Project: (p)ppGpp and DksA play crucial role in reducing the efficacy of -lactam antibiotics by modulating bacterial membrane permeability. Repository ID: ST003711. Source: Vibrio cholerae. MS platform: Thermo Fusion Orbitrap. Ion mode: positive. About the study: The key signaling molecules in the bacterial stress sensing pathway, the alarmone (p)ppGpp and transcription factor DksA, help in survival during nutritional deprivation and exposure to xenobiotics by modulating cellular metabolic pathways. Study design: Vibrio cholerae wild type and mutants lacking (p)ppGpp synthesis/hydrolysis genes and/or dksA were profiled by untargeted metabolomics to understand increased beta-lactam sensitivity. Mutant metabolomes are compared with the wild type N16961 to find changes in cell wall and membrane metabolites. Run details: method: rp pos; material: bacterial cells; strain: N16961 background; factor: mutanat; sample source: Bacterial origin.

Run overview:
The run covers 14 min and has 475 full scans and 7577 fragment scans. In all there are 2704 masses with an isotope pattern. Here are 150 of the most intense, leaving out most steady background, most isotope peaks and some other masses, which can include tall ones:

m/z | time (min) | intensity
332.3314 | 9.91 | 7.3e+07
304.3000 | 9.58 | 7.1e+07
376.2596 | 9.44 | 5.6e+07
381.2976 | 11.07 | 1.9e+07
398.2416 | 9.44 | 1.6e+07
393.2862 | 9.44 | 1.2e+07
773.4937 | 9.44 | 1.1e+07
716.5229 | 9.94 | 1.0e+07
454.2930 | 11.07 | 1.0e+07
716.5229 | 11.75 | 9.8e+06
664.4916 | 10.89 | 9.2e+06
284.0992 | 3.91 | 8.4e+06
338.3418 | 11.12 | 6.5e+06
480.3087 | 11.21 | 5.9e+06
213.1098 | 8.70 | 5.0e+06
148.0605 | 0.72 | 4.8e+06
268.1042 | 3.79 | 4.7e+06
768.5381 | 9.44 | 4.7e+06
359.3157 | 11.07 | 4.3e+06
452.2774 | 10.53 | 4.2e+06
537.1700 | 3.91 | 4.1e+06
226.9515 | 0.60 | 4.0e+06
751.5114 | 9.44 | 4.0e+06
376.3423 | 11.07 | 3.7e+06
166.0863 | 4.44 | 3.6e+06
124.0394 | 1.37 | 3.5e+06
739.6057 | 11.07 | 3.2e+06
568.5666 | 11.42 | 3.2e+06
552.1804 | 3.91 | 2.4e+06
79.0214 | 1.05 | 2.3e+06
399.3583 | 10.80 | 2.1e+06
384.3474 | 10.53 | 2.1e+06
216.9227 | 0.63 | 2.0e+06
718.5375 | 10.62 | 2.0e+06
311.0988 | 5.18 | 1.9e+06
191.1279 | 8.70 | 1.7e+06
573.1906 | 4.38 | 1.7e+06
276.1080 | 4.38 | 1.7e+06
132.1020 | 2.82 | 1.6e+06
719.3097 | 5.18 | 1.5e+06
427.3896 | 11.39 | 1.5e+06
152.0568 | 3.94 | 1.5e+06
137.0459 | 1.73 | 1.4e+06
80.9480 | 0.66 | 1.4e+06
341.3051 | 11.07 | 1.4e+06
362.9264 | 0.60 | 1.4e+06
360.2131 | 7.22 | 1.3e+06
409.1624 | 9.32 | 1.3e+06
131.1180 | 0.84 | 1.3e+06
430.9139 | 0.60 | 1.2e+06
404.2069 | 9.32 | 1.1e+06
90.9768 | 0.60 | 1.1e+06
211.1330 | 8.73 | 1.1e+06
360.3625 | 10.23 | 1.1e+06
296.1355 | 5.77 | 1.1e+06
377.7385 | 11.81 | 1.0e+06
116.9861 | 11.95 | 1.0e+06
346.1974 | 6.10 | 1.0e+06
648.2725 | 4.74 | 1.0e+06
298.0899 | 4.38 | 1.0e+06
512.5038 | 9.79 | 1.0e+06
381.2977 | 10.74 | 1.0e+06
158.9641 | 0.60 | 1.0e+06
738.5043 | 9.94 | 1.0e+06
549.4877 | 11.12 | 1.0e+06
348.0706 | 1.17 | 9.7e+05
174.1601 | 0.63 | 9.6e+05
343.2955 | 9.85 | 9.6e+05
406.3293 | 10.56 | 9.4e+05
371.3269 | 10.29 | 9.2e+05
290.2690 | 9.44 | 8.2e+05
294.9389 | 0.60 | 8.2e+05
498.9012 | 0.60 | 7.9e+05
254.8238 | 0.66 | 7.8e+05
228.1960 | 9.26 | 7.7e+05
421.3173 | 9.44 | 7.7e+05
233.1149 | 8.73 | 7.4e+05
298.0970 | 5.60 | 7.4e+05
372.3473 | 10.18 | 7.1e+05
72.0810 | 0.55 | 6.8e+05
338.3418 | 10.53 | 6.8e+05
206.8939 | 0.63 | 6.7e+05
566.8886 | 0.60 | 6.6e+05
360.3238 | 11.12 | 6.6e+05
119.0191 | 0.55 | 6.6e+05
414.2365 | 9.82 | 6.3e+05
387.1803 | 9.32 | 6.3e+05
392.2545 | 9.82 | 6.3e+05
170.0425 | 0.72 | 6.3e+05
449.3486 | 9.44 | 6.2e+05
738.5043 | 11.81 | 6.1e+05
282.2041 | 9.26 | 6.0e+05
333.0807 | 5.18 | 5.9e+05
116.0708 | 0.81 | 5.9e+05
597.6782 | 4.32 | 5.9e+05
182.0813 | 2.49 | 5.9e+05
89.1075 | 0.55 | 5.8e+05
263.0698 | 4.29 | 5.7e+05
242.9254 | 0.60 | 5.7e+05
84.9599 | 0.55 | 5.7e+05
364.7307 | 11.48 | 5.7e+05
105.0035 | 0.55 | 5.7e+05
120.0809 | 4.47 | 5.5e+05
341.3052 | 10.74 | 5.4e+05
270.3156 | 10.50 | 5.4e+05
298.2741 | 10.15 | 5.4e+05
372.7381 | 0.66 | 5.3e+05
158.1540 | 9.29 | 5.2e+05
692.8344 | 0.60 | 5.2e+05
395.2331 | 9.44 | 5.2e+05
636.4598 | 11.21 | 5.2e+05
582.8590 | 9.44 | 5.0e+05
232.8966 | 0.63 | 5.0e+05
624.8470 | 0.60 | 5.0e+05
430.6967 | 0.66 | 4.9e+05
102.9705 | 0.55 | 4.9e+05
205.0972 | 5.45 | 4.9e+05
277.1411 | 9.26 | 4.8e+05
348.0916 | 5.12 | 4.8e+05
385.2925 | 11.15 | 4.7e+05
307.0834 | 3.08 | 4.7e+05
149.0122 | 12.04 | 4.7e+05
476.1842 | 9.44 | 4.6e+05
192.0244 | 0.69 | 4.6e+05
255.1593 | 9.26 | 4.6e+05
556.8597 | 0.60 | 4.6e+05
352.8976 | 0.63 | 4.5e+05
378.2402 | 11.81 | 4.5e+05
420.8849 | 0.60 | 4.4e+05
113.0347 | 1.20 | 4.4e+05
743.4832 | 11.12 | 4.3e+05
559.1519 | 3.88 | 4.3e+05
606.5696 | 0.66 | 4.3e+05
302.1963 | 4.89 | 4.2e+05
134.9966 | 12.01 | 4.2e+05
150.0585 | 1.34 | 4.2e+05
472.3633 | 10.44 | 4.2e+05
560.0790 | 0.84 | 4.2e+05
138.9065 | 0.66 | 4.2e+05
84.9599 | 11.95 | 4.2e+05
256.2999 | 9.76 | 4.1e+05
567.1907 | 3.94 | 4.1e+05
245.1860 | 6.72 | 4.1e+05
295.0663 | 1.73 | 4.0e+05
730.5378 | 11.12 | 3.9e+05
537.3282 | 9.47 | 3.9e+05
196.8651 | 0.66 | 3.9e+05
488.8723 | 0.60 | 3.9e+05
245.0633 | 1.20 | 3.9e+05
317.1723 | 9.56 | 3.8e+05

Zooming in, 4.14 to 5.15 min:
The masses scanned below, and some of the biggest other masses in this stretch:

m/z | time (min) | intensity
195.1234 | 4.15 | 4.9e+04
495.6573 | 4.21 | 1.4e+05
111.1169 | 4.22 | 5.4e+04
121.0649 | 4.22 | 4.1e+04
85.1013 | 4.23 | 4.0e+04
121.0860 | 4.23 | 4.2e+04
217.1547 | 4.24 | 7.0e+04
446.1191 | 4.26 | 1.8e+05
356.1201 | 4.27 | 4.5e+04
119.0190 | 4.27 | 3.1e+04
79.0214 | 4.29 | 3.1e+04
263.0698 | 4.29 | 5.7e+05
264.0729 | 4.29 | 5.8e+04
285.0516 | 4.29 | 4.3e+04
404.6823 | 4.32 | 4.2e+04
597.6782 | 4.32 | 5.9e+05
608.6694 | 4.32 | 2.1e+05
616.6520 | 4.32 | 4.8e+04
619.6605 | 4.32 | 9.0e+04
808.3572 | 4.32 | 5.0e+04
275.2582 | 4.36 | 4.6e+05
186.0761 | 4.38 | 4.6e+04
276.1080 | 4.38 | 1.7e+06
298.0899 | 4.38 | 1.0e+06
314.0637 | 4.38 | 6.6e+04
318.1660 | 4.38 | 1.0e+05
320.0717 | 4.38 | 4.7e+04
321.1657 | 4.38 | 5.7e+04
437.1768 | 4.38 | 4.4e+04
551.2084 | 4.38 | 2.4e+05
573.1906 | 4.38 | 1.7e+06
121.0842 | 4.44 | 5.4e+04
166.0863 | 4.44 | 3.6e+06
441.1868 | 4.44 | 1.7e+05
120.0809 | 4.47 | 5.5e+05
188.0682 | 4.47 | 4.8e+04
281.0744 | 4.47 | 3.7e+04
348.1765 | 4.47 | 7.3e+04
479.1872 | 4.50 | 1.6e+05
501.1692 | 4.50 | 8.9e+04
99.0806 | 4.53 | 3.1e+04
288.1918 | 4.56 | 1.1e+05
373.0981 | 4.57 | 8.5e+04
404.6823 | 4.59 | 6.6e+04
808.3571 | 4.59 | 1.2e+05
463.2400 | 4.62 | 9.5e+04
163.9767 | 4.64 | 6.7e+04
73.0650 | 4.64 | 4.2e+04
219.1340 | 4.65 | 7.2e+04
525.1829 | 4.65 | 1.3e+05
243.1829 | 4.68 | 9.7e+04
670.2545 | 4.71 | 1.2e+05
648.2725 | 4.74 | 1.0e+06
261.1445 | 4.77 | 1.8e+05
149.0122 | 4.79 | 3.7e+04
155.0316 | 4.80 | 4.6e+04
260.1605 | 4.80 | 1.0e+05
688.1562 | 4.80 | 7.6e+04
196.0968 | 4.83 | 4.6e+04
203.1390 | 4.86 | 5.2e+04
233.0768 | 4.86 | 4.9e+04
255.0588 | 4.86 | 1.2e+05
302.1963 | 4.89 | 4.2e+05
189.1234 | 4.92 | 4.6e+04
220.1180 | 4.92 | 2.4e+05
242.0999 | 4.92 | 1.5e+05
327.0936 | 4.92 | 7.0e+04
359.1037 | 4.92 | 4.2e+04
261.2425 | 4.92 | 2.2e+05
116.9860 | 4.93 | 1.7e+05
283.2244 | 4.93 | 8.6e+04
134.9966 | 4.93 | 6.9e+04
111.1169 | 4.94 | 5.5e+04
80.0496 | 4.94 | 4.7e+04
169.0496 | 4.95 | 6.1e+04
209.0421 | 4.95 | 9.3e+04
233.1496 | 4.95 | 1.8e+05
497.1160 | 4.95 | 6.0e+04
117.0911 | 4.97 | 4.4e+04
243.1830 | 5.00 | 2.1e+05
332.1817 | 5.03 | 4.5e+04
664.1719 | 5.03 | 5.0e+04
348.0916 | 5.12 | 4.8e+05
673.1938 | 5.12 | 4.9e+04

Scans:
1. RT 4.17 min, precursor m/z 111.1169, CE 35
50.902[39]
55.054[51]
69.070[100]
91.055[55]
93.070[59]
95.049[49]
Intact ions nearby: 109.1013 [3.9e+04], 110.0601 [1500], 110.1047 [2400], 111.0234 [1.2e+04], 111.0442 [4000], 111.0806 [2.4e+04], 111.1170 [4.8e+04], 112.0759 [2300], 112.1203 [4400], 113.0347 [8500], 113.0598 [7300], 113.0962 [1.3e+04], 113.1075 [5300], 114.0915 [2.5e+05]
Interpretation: The ion is C8H15+.

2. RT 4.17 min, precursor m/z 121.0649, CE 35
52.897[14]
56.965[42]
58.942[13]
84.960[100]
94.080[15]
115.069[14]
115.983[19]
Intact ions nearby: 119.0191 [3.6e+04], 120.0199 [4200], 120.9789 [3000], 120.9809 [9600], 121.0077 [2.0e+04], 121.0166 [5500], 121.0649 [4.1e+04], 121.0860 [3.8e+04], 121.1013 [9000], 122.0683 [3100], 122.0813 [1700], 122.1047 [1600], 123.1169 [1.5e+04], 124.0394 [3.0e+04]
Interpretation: Tentative composition C8H9O+. Possibly formed in the source. Much of the strong signal is not assigned to this ion. The spectrum may be mixed.

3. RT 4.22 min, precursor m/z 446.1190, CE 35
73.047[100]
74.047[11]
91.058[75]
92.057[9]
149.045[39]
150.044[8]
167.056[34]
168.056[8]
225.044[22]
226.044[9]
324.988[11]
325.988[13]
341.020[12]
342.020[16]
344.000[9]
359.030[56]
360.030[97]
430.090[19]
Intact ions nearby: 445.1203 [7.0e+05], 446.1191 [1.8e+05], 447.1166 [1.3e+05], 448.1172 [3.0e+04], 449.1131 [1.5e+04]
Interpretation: Reads as siloxane background ion. (p = 0.95)

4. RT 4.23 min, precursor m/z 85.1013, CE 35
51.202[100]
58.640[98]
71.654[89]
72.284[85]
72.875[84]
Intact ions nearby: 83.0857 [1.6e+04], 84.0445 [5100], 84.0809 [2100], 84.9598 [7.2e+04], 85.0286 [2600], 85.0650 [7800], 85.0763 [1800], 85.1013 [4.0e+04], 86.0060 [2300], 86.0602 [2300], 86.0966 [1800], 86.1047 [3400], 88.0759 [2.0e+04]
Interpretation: Tentative composition C6H13+. This scan alone may not settle the call. Much of the strong signal is not assigned to this ion. The spectrum may be mixed.

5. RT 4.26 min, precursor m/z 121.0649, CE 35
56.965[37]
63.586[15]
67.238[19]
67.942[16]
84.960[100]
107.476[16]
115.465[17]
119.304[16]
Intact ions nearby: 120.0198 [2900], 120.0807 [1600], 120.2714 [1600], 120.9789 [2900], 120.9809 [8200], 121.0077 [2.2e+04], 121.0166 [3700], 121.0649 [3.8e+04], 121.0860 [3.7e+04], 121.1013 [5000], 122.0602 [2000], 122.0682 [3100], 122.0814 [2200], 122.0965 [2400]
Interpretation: Tentative composition C8H9O+. Possibly formed in the source. Much of the strong signal is not assigned to this ion. The spectrum may be mixed.

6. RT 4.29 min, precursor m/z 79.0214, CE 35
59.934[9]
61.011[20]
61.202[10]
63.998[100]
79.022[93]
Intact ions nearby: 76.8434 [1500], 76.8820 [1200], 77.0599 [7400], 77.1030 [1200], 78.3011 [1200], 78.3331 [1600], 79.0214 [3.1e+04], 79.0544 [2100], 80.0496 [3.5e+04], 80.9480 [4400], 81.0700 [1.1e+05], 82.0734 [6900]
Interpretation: [M+H]+ of C2H6OS; best candidate, uncertain: Dimethyl sulfoxide, C[S+](C)[O-]. (p = 0.67).
Annotated peaks: 61.011 = C2H5S+ loss of H2O | 79.022 = precursor
Possible structures for C2H6OS [M+H]+ (probability): Dimethyl sulfoxide, C[S+](C)[O-] (67%) | 2-Mercaptoethanol, OCCS (15%) | CC[SH]=O (6%) | none of these (12%)

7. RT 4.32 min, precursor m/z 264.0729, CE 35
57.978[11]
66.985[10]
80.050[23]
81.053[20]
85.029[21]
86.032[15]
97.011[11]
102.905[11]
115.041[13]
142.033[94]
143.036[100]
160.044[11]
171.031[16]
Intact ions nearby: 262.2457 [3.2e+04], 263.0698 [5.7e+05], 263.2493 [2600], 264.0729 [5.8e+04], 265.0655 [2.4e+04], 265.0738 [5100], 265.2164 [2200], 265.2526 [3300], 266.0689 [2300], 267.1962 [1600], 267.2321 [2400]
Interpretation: The ion is C9H15N2O5S+. (p = 0.97) Class: Carboxylic acids and derivatives. The selected precursor is its M+1 isotope peak.

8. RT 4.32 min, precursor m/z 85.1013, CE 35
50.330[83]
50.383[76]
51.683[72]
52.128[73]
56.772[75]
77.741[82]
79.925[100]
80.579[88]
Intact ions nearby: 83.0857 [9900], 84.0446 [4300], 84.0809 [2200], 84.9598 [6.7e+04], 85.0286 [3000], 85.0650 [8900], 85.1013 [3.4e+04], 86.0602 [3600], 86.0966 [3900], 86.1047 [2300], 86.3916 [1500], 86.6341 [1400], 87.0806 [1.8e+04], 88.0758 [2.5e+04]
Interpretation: Tentative composition C6H13+. This scan alone may not settle the call. Much of the strong signal is not assigned to this ion. The spectrum may be mixed.

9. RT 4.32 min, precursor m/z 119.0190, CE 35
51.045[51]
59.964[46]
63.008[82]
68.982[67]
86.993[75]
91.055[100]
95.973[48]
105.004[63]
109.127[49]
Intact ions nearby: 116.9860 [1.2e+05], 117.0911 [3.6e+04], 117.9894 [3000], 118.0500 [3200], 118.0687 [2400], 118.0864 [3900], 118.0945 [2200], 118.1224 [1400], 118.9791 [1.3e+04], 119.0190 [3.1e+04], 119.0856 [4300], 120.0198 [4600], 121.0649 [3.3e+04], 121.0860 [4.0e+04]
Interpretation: Likely magnesium adduct ion: MgC2H7O4+. This scan alone may not settle the call. (p = 0.73)

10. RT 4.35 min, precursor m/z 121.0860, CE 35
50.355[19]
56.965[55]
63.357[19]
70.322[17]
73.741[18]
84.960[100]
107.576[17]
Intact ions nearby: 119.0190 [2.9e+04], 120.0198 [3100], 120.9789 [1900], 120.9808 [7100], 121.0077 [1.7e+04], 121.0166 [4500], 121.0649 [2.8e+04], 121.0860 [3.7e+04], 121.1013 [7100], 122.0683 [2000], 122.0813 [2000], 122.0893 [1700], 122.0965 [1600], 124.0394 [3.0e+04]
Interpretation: Tentative composition C5H13O3+. Much of the strong signal is not assigned to this ion. The spectrum may be mixed.

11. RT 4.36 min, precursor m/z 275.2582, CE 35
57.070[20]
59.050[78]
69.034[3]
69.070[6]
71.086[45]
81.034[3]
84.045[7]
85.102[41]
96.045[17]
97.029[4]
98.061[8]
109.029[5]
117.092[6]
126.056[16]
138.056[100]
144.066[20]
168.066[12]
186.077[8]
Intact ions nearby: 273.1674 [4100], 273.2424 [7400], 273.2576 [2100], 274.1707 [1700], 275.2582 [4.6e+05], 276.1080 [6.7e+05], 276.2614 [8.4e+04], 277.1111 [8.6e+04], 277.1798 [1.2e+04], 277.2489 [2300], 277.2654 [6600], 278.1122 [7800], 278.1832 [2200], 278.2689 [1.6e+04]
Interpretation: C16H35O3+; most likely C16H34O3 as [M+H]+. No structure assigned. (p = 0.72).
Annotated peaks: 57.070 = C4H9+ | 59.050 = C3H7O+ | 69.070 = C5H9+ | 71.086 = C5H11+ | 85.102 = C6H13+ loss of C10H22O3 | 117.092 = C6H13O2+ loss of C10H22O
Possible structures for C16H34O3 [M+H]+ (probability): 1-(1-decoxypropan-2-yloxy)propan-2-ol, CCCCCCCCCCOCC(C)OCC(C)O (34%) | 2-(2-decoxypropoxy)propan-1-ol, CCCCCCCCCCOC(C)COC(C)CO (6%) | none of these (60%)

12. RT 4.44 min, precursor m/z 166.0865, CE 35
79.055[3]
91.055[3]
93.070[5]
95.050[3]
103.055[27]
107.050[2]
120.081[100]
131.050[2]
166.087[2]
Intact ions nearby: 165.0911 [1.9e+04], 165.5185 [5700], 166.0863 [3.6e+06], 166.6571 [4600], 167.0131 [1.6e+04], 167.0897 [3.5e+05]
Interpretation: [M+H]+, C9H11NO2, NC(Cc1ccccc1)C(=O)O, Phenylalanine [level 2]. Compound class: Organic acids and derivatives / Carboxylic acids and derivatives.
Annotated peaks: 79.055 = C6H7+ loss of C3H5NO2 | 91.055 = C7H7+ benzyl/tropylium | 93.070 = C7H9+ loss of C2H3NO2 | 95.050 = C6H7O+ loss of C3H5NO | 103.055 = C8H7+ loss of CH5NO2 | 107.050 = C7H7O+ loss of C2H5NO | 120.081 = C8H10N+ phenylalanine immonium | 166.087 = precursor

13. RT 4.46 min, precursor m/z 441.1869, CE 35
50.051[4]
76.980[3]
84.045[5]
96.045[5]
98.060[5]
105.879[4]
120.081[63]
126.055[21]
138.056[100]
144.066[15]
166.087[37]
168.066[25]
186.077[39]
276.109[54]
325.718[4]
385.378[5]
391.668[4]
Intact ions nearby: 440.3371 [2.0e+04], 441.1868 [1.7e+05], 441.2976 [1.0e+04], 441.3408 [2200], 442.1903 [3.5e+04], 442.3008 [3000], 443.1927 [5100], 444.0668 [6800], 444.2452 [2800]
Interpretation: C20H29N2O9+; most likely C20H28N2O9 as [M+H]+. No structure assigned. (p = 1.00).
Annotated peaks: 84.045 = C4H6NO+ | 96.045 = C5H6NO+ | 98.060 = C5H8NO+ | 120.081 = C8H10N+ | 126.055 = C6H8NO2+ | 138.056 = C7H8NO2+ | 144.066 = C6H10NO3+ | 166.087 = C9H12NO2+ | 168.066 = C8H10NO3+ | 186.077 = C8H12NO4+ | 276.109 = C11H18NO7+ loss of C9H11NO2

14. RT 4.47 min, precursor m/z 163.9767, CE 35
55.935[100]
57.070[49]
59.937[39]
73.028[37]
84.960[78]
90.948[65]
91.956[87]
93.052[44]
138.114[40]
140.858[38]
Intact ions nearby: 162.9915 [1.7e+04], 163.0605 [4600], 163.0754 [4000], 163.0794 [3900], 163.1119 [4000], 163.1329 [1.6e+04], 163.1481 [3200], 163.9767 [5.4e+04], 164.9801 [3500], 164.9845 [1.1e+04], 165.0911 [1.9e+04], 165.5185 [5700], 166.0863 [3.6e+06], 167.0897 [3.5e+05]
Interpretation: Reads as inorganic or metal-containing ion. (p = 0.80)

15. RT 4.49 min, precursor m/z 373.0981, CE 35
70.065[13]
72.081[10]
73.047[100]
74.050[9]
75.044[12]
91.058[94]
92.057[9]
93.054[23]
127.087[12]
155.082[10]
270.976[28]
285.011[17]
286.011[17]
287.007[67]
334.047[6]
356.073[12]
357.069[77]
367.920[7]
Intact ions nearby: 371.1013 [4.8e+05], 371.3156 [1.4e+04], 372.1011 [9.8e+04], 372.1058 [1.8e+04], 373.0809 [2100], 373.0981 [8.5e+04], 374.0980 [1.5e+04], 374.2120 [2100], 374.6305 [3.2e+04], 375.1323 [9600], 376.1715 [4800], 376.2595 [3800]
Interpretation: Reads as siloxane background ion. (p = 0.95)

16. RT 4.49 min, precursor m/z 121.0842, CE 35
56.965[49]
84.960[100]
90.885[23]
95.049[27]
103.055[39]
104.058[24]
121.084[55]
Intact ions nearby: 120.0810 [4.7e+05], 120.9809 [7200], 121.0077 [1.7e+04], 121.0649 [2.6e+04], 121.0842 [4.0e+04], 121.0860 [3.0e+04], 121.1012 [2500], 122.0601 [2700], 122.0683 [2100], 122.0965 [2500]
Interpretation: The ion is C8H10N+. The selected precursor is its M+1 isotope peak. The spectrum may be mixed.

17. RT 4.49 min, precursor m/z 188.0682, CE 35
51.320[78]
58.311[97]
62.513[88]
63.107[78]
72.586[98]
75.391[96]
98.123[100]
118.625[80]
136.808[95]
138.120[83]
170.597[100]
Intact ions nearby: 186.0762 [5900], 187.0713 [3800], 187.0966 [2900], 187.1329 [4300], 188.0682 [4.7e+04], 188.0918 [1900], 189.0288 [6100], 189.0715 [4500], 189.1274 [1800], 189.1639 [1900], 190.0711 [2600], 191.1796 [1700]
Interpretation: Appears at about the same time as scan 12, and the two masses fit one molecule, C9H11NO2, as [M+H]+ there and [M+Na]+ here. The ion is then C9H11NNaO2+.

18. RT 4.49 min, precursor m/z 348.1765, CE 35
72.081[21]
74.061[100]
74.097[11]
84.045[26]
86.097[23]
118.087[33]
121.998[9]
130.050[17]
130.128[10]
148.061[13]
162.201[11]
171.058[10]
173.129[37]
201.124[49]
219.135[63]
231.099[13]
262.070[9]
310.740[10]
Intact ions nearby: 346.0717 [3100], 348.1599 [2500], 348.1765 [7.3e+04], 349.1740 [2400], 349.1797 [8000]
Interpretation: C14H26N3O7+; most likely C14H25N3O7 as [M+H]+. No structure assigned. (p = 0.96). Class: Carboxylic acids and derivatives.
Annotated peaks: 72.081 = C4H10N+ | 74.061 = C3H8NO+ | 74.097 = C4H12N+ | 84.045 = C4H6NO+ | 86.097 = C5H12N+ | 118.087 = C5H12NO2+ | 121.998 = C4N3O2+ | 130.050 = C5H8NO3+ | 148.061 = C5H10NO4+ | 173.129 = C8H17N2O2+ loss of C6H9NO5 | 201.124 = C9H17N2O3+ loss of C5H9NO4 | 219.135 = C9H19N2O4+ loss of C5H7NO3 | 231.099 = C9H15N2O5+ loss of C5H11NO2

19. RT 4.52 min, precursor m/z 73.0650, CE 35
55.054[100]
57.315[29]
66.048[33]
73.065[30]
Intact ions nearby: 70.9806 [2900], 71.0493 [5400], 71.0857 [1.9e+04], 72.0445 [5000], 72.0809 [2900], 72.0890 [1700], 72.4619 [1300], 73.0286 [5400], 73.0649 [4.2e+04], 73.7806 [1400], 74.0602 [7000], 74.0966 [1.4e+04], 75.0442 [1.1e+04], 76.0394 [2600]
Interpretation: The ion is C4H9O+. This scan alone may not settle the call. (p = 0.97).
Annotated peaks: 55.054 = C4H7+ loss of H2O | 73.065 = precursor
Possible structures for C4H8O [M+H]+ (probability): 2-methylpropanal, CC(C)C=O (13%) | Butanone, CCC(C)=O (7%) | none of these (80%)

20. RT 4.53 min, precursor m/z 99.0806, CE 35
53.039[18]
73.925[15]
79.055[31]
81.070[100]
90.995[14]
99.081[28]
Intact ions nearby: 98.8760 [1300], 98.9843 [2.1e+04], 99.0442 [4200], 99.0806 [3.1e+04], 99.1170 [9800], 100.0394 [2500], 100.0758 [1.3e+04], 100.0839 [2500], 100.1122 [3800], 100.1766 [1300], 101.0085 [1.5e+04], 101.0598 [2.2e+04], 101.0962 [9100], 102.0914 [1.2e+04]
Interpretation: C6H11O+; most likely C6H10O as [M+H]+. No structure assigned. (p = 0.72) The spectrum may be mixed.
Annotated peaks: 53.039 = C4H5+ loss of C2H6O | 81.070 = C6H9+ loss of H2O | 99.081 = precursor
Possible structures for C6H10O [M+H]+ (probability): Cyclohexanone, O=C1CCCCC1 (26%) | bicyclo[3.1.0]hexan-6-ol, OC1C2CCCC12 (6%) | 1-methyl-2-oxabicyclo[2.2.0]hexane, CC12CCC1CO2 (4%) | 2-methylcyclopentanone, CC1CCCC1=O (3%) | none of these (61%)

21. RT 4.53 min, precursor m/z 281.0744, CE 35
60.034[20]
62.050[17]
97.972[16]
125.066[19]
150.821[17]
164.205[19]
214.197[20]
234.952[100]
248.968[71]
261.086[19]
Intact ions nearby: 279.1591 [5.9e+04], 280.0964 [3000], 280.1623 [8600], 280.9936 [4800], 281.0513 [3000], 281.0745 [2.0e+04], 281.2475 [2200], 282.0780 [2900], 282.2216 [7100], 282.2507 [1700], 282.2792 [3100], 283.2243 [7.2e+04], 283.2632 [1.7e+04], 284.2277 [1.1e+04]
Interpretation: The ion is C10H14N2NaO6+. This ion alone may not settle the call. Much of the strong signal is not assigned to this ion.

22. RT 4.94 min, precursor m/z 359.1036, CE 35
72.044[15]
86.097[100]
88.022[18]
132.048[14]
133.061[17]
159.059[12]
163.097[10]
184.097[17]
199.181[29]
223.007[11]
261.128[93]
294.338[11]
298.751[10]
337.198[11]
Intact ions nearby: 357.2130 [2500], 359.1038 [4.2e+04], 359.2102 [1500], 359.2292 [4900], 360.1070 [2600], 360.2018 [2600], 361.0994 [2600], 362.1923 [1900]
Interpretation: Likely Phosphopantetheine, CC(C)(COP(=O)(O)O)C(O)C(=O)NCCC(=O)NCCS (C11H23N2O7PS, [M+H]+). (p = 0.75). Class: Organic phosphoric acids and derivatives.
Annotated peaks: 72.044 = C3H6NO+ | 86.097 = C5H12N+ | 88.022 = C3H6NS+ | 132.048 = C5H10NOS+ | 133.061 = C4H9N2O3+ | 159.059 = C6H11N2OS+ | 163.097 = C7H15O4+ loss of C4H9N2O3PS | 184.097 = C9H14NO3+ | 261.128 = C11H21N2O3S+ loss of H3PO4
Possible structures for C11H23N2O7PS [M+H]+ (probability): Phosphopantetheine, CC(C)(COP(=O)(O)O)C(O)C(=O)NCCC(=O)NCCS (75%) | 4'-Phosphopantetheine, CC(C)(COO[PH](=O)O)C(O)C(=O)NCCC(=O)NCCS (6%) | none of these (19%)

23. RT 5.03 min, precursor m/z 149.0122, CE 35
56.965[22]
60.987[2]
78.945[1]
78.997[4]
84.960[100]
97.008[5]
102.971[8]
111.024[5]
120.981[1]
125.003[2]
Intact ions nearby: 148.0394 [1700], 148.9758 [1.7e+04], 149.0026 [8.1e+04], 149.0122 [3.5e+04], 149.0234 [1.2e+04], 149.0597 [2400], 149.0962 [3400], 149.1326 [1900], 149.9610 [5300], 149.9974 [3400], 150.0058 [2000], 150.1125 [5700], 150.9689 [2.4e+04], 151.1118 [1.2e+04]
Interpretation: Likely calcium adduct ion: CaC3H9O4+. (p = 0.96) The spectrum may be mixed.

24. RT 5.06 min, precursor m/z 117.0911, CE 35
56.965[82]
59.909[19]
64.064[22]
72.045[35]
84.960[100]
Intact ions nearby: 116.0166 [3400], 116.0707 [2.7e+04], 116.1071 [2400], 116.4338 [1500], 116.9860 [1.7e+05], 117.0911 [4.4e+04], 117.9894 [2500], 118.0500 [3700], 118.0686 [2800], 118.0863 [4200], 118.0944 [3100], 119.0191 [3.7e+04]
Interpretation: C6H13O2+; most likely C6H12O2 as [M+H]+. No structure assigned. Much of the strong signal is not assigned to this ion. The spectrum may be mixed.

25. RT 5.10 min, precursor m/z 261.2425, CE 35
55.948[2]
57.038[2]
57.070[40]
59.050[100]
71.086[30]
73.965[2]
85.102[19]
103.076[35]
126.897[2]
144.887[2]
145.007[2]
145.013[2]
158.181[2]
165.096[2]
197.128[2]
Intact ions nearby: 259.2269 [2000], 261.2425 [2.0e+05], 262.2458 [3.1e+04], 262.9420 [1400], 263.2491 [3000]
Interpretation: C15H33O3+; most likely C15H32O3 as [M+H]+. No structure assigned. (p = 0.96). Class: Organooxygen compounds.
Annotated peaks: 57.070 = C4H9+ | 59.050 = C3H7O+ | 71.086 = C5H11+ loss of C10H22O3 | 85.102 = C6H13+ loss of C9H20O3 | 103.076 = C5H11O2+ loss of C10H22O
Possible structures for C15H32O3 [M+H]+ (probability): 1-[2-(2-methoxyethoxy)ethoxy]decane, CCCCCCCCCCOCCOCCOC (45%) | none of these (55%)

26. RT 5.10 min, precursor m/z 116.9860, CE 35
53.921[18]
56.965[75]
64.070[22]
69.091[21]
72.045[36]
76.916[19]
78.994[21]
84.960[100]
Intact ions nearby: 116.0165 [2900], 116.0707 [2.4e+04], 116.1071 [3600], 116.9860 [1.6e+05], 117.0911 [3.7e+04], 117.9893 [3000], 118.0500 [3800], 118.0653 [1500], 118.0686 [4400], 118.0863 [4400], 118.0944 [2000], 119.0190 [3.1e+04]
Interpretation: Reads as inorganic or metal-containing ion. This scan alone may not settle the call. (p = 0.78)

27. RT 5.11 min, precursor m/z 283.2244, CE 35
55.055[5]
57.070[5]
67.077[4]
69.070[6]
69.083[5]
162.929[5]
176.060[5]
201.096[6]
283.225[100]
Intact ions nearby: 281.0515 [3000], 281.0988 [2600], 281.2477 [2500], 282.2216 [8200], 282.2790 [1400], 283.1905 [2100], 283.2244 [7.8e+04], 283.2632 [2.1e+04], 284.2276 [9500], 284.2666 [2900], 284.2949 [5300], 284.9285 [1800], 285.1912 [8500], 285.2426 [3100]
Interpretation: The ion is C15H32NaO3+. This ion alone may not settle the call.

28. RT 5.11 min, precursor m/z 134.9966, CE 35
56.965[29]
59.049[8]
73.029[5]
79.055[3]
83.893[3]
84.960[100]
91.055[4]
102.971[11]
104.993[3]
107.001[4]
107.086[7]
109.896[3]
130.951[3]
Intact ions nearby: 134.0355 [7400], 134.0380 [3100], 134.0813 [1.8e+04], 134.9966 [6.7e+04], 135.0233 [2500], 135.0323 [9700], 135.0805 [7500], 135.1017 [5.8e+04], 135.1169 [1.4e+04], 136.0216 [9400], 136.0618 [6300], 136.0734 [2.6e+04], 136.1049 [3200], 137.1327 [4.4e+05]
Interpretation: Likely calcium adduct ion: CaC2H7O4+. (p = 0.78) The spectrum may be mixed.

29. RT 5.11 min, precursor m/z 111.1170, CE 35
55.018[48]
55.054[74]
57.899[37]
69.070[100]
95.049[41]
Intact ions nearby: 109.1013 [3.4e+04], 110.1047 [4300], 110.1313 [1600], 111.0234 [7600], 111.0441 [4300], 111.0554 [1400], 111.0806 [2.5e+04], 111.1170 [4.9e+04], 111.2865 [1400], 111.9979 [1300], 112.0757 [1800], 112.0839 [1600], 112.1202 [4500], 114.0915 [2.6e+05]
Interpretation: The ion is C8H15+. (p = 1.00).
Annotated peaks: 55.054 = C4H7+ loss of C4H8 | 69.070 = C5H9+ loss of C3H6

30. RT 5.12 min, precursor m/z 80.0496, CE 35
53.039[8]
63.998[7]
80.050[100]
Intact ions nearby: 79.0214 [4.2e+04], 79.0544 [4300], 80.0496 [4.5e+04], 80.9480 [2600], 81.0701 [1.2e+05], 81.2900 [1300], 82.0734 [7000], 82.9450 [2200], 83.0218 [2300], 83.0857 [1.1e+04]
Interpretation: Tentative composition C5H6N+. (p = 0.87).
Annotated peaks: 53.039 = C4H5+ loss of HCN | 80.050 = precursor

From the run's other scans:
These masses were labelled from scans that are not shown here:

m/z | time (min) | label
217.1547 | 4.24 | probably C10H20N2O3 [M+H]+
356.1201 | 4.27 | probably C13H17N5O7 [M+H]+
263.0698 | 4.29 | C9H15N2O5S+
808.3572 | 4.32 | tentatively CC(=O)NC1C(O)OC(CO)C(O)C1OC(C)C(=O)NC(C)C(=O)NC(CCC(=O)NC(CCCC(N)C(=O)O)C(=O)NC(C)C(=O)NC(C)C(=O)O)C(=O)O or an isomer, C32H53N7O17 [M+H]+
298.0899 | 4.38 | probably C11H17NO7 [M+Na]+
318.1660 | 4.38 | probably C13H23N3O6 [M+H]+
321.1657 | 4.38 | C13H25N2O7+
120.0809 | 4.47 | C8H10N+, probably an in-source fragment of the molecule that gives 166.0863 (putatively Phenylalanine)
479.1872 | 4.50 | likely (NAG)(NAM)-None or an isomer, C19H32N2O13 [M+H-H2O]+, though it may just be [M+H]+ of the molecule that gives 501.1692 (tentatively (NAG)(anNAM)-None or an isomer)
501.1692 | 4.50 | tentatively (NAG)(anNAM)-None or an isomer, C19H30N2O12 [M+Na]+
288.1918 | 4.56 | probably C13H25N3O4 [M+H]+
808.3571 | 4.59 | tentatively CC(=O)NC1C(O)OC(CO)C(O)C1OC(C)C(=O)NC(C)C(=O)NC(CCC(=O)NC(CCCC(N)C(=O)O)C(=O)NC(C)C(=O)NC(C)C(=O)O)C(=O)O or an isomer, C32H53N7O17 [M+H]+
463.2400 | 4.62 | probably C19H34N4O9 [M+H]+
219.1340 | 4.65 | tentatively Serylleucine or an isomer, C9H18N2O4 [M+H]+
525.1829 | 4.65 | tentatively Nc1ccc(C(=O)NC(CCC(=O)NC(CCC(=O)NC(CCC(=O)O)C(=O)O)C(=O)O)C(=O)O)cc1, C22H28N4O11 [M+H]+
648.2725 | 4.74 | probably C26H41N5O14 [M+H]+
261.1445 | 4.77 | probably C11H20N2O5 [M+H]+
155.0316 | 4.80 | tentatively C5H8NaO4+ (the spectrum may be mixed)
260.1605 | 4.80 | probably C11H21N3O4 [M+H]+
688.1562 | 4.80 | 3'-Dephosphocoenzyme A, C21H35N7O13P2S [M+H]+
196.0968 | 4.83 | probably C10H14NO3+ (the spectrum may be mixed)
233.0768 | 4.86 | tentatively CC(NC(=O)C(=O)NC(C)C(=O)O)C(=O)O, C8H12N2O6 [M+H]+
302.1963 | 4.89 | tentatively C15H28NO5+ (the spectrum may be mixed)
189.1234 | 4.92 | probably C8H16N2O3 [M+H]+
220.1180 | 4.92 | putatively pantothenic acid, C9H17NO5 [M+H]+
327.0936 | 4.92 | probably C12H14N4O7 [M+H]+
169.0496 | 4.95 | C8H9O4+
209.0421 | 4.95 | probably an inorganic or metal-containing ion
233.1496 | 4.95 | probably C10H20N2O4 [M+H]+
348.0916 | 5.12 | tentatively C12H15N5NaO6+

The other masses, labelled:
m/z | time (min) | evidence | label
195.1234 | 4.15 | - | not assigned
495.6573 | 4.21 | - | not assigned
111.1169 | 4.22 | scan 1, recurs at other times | probably C8H15+ (perhaps background, or a peak's tail)
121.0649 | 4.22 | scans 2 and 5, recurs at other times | tentatively C8H9O+ (the spectrum may be mixed) (perhaps background, or a peak's tail)
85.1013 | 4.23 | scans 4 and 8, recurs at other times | tentatively C6H13+ (the spectrum may be mixed) (perhaps background, or a peak's tail)
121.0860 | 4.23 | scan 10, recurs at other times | tentatively C5H13O3+ (the spectrum may be mixed) (perhaps background, or a peak's tail)
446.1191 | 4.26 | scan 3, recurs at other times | probably a siloxane background ion (perhaps background, or a peak's tail)
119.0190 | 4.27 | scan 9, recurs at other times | probably a magnesium adduct ion (perhaps background, or a peak's tail)
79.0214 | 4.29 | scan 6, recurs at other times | tentatively Dimethyl sulfoxide, C2H6OS [M+H]+, usually a lab contaminant (perhaps background, or a peak's tail)
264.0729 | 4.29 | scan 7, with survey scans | probably an isotope peak of 263.0698
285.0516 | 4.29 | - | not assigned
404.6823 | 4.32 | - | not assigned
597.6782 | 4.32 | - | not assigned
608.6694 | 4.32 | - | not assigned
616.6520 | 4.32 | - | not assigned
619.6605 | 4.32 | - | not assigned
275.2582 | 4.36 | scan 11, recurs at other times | probably C16H34O3 [M+H]+ (perhaps background, or a peak's tail)
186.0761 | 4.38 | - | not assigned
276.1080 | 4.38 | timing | probably [M+H]+ of the molecule that gives 298.0899 (C11H17NO7)
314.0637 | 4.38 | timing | probably [M+K]+ of the molecule that gives 298.0899 (C11H17NO7)
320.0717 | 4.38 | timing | probably [M+2Na-H]+ of the molecule that gives 298.0899 (C11H17NO7)
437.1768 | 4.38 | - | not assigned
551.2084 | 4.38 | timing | probably [2M+H]+ of the molecule that gives 298.0899 (C11H17NO7)
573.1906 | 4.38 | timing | probably [2M+Na]+ of the molecule that gives 298.0899 (C11H17NO7)
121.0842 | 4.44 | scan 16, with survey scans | probably an isotope peak of 120.0809
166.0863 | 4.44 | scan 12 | putatively Phenylalanine, C9H11NO2 [M+H]+
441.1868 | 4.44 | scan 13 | probably C20H28N2O9 [M+H]+
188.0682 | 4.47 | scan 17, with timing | probably [M+Na]+ of the molecule that gives 166.0863 (putatively Phenylalanine)
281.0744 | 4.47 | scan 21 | probably C10H14N2NaO6+ (the spectrum may be mixed)
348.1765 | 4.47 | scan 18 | probably C14H25N3O7 [M+H]+
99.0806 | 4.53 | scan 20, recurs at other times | probably C6H10O [M+H]+ (the spectrum may be mixed) (perhaps background, or a peak's tail)
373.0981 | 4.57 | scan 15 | probably a siloxane background ion
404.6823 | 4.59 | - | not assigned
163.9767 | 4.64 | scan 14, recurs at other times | probably an inorganic or metal-containing ion (perhaps background, or a peak's tail)
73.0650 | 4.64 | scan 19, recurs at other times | probably C4H9O+ (perhaps background, or a peak's tail)
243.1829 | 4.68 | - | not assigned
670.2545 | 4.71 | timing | probably [M+Na]+ of the molecule that gives 648.2725 (C26H41N5O14)
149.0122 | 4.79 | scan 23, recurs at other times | probably a calcium adduct ion (perhaps background, or a peak's tail)
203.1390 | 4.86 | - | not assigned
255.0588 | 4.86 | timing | probably [M+Na]+ of the molecule that gives 233.0768 (tentatively CC(NC(=O)C(=O)NC(C)C(=O)O)C(=O)O)
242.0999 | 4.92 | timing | probably [M+Na]+ of the molecule that gives 220.1180 (putatively pantothenic acid)
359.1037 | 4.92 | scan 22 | likely Phosphopantetheine, C11H23N2O7PS [M+H]+
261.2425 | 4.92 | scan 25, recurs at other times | probably C15H32O3 [M+H]+ (perhaps background, or a peak's tail)
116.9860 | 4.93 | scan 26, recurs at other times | probably an inorganic or metal-containing ion (perhaps background, or a peak's tail)
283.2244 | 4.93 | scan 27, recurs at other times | probably C15H32NaO3+ (perhaps background, or a peak's tail)
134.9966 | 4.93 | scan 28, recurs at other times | probably a calcium adduct ion (perhaps background, or a peak's tail)
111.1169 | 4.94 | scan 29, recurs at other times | C8H15+ (perhaps background, or a peak's tail)
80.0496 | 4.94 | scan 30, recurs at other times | tentatively C5H6N+ (perhaps background, or a peak's tail)
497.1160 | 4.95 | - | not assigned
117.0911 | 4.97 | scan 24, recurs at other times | probably C6H12O2 [M+H]+ (the spectrum may be mixed) (perhaps background, or a peak's tail)
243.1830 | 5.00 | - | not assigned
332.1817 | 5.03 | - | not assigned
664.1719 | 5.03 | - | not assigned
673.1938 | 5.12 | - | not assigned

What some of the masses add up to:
- At 4.38 min, 6 masses probably come from one molecule, C11H17NO7: 298.0899 [M+Na]+, 276.1080 [M+H]+, 314.0637 [M+K]+, 320.0717 [M+2Na-H]+, 551.2084 [2M+H]+ and 573.1906 [2M+Na]+.
- At 4.44 min, 3 masses probably come from one molecule, putatively Phenylalanine (C9H11NO2): 166.0863 [M+H]+, 188.0682 [M+Na]+ and 120.0809 fragment.
- At 4.74 min, 2 masses probably come from one molecule, C26H41N5O14: 648.2725 [M+H]+ and 670.2545 [M+Na]+.
- At 4.86 min, 2 masses probably come from one molecule, tentatively CC(NC(=O)C(=O)NC(C)C(=O)O)C(=O)O (C8H12N2O6): 233.0768 [M+H]+ and 255.0588 [M+Na]+.
- At 4.92 min, 2 masses probably come from one molecule, putatively pantothenic acid (C9H17NO5): 220.1180 [M+H]+ and 242.0999 [M+Na]+.